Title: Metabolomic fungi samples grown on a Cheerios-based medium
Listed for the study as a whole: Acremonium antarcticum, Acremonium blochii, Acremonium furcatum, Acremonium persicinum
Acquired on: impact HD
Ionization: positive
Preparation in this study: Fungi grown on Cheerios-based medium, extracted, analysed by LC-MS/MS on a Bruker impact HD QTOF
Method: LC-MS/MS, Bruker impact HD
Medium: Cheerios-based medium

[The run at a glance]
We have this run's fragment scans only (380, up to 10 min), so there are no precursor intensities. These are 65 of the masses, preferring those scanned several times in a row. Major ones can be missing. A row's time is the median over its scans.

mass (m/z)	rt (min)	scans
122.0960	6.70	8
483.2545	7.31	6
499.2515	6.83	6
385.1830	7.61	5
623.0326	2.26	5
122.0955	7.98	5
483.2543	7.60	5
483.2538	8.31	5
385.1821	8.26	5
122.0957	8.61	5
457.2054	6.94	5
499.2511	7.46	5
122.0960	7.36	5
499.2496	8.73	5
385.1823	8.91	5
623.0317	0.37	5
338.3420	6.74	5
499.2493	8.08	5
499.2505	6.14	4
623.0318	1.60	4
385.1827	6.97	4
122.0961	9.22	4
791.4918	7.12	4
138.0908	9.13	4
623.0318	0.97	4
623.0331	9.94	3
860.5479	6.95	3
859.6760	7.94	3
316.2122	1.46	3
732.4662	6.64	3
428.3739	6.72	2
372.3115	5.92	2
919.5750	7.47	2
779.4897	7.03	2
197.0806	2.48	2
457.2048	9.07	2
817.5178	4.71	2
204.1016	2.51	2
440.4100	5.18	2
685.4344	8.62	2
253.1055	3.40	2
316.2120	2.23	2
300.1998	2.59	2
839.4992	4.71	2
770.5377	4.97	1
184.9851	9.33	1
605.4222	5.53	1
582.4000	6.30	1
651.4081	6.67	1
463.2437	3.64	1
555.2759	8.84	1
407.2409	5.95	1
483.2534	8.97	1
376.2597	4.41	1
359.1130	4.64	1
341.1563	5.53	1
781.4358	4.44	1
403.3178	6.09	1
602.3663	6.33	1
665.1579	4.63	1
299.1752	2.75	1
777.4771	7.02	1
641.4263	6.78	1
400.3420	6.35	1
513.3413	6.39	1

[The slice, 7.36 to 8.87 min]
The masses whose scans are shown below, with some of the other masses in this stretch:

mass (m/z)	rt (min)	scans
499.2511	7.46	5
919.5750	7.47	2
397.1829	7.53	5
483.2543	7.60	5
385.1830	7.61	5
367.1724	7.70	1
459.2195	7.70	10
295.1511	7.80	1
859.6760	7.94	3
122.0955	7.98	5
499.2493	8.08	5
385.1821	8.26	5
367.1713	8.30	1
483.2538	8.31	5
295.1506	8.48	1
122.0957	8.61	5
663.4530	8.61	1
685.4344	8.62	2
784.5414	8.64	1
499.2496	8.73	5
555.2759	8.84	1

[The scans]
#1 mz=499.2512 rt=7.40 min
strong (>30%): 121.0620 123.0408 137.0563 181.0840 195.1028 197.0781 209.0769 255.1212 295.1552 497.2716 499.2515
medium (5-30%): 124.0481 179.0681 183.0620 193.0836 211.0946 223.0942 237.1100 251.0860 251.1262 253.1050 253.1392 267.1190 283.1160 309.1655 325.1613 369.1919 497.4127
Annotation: Candidate ion formulas, none certain: C23H40NaO10+ 0.10.

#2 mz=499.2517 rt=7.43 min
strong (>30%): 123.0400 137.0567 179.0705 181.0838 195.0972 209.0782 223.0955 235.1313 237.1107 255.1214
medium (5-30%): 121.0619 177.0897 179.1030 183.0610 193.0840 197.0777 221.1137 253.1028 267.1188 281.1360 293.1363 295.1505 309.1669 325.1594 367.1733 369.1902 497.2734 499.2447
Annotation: Candidate ion formulas, none certain: C23H40NaO10+ 0.13.

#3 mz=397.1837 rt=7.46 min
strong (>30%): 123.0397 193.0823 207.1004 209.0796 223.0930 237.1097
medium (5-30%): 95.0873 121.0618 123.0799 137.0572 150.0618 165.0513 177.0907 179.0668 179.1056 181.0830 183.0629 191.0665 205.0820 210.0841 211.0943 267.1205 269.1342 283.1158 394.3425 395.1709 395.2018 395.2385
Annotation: Best ion formula, uncertain: C20H29O8+. A better scan would help confirm this.

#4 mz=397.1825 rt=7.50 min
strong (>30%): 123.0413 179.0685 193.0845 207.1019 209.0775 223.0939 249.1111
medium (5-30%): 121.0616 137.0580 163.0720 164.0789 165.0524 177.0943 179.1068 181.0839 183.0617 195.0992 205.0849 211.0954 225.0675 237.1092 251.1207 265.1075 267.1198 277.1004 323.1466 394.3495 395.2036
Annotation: Best ion formula, uncertain: C20H29O8+. A better scan would help confirm this. Some main peaks are unassigned, so the spectrum may be mixed.

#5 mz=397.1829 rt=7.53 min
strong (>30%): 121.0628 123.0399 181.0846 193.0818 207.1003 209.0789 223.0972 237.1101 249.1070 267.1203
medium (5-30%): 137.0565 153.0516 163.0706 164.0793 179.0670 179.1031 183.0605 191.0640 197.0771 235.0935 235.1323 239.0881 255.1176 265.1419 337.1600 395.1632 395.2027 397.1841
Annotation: Best ion formula, uncertain: C20H29O8+. A better scan would help confirm this. Some main peaks are unassigned, so the spectrum may be mixed.

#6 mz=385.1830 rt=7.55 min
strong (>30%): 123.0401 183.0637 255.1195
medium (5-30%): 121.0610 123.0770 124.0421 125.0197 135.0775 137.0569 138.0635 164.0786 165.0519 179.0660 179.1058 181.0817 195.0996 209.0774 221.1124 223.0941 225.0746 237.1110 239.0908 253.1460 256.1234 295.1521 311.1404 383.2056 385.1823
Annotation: Best ion formula, uncertain: C17H30NaO8+.
Peak formulas, by exact mass: 385.1823: precursor; 225.0746: C9H14NaO5+ loss of C8H16O3; 223.0941: C10H16NaO4+ loss of C7H14O4; 179.1058: C11H15O2+; 165.0519: C7H10NaO3+; 135.0775: C7H12NaO+; 125.0197: C4H6NaO3+; 123.0770: C6H12NaO+; 121.0610: C6H10NaO+

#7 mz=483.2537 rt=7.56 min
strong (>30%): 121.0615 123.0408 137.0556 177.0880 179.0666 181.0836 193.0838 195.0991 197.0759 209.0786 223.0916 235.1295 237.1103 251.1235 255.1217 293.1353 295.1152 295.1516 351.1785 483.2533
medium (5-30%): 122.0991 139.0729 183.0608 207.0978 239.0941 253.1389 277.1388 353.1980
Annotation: Best ion formula, uncertain: C23H40NaO9+. A better scan would help confirm this.
Peak formulas, by exact mass: 353.1980: C19H29O6+; 351.1785: C17H28NaO6+ loss of C6H12O3; 295.1152: C13H20NaO6+ loss of C10H20O3; 293.1353: C14H22NaO5+ loss of C9H18O4; 277.1388: C14H22NaO4+; 253.1389: C12H22NaO4+; 251.1235: C12H20NaO4+; 235.1295: C12H20NaO3+; 207.0978: C10H16NaO3+; 183.0608: C7H12NaO4+; 177.0880: C9H14NaO2+; 139.0729: C6H12NaO2+; 121.0615: C6H10NaO+

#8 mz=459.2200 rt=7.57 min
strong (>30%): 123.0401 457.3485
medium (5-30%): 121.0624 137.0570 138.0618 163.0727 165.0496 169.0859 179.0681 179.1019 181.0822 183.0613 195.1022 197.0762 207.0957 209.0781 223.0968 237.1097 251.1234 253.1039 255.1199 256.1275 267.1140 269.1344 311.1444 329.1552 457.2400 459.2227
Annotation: Probably not a sample metabolite as such: magnesium adduct ion, MgC16H38N3O8Cl+.

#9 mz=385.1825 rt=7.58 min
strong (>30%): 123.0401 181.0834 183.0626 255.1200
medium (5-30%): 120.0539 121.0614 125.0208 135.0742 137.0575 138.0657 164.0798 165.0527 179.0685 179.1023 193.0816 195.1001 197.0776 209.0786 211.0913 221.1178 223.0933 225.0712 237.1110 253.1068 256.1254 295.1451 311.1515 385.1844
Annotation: Best ion formula, uncertain: C17H30NaO8+.
Peak formulas, by exact mass: 385.1844: precursor; 225.0712: C9H14NaO5+ loss of C8H16O3; 223.0933: C10H16NaO4+ loss of C7H14O4; 183.0626: C7H12NaO4+; 165.0527: C7H10NaO3+; 125.0208: C4H6NaO3+; 121.0614: C6H10NaO+

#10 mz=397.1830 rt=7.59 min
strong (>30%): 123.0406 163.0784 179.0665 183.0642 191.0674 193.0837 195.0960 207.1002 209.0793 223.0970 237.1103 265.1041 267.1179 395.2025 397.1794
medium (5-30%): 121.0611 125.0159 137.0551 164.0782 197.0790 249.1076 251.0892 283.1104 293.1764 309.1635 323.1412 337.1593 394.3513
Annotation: Likely formula C18H30O8 ([M+Na]+, ion C18H30NaO8+). A better scan would help confirm this.
Peak formulas, by exact mass: 397.1794: precursor; 337.1593: C16H26NaO6+ loss of C2H4O2; 293.1764: C17H25O4+; 267.1179: C12H20NaO5+ loss of C6H10O3; 265.1041: C12H18NaO5+ loss of C6H12O3; 251.0892: C11H16NaO5+ loss of C7H14O3; 249.1076: C12H18NaO4+ loss of C6H12O4; 223.0970: C12H15O4+; 191.0674: C9H12NaO3+; 183.0642: C9H11O4+; 121.0611: C6H10NaO+

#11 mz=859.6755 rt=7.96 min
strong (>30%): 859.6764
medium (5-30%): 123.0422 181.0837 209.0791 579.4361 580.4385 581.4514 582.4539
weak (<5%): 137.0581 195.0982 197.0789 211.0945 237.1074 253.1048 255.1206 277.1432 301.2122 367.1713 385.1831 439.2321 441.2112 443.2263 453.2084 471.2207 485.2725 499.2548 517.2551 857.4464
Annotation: Best ion formula, uncertain: C54H92NaO6+.
Peak formulas, by exact mass: 859.6764: precursor; 301.2122: C18H30NaO2+; 277.1432: C16H21O4+

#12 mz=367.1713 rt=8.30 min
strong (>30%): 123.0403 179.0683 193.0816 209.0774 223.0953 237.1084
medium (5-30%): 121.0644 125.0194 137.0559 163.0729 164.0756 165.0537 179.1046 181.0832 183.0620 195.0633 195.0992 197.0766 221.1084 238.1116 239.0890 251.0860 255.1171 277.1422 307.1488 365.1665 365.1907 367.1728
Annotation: Best ion formula, uncertain: C17H28NaO7+. This spectrum alone may not be enough to confirm it.
Peak formulas, by exact mass: 367.1728: precursor; 307.1488: C15H24NaO5+ loss of C2H4O2; 183.0620: C7H12NaO4+ loss of C10H16O3; 179.1046: C9H16NaO2+ loss of C8H12O5; 165.0537: C9H9O3+; 163.0729: C8H12NaO2+; 125.0194: C4H6NaO3+; 121.0644: C8H9O+

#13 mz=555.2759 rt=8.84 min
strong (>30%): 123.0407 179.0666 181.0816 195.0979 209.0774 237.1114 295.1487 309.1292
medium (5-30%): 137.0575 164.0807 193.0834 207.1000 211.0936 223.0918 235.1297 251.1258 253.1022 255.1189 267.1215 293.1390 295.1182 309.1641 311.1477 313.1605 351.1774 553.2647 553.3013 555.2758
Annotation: Candidate ion formulas, none certain: C26H44NaO11+ 0.10.

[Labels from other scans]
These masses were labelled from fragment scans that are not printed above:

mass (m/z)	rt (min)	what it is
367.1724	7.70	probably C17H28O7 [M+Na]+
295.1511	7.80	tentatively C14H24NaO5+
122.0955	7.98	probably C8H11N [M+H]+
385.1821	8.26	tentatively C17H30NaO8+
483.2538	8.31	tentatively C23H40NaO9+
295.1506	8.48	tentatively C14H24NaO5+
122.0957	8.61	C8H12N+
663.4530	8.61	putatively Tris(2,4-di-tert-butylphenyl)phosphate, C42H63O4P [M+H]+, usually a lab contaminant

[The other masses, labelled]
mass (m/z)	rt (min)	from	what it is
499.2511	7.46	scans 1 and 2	unknown
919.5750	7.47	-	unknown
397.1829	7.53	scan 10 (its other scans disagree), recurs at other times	probably C18H30O8 [M+Na]+ (perhaps background, or a peak's tail)
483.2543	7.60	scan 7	tentatively C23H40NaO9+
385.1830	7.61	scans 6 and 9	tentatively C17H30NaO8+
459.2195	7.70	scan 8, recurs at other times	probably a magnesium adduct ion (perhaps background, or a peak's tail)
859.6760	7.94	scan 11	tentatively C54H92NaO6+
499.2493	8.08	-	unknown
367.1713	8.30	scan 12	tentatively C17H28NaO7+
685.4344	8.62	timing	probably [M+Na]+ of the molecule that gives 663.4530 (putatively Tris(2,4-di-tert-butylphenyl)phosphate), usually a lab contaminant
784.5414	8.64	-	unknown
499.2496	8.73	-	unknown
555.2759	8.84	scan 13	unknown

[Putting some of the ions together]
- At 8.61 min, 2 masses probably come from one molecule, putatively Tris(2,4-di-tert-butylphenyl)phosphate (C42H63O4P), usually a lab contaminant: 663.4530 [M+H]+ and 685.4344 [M+Na]+.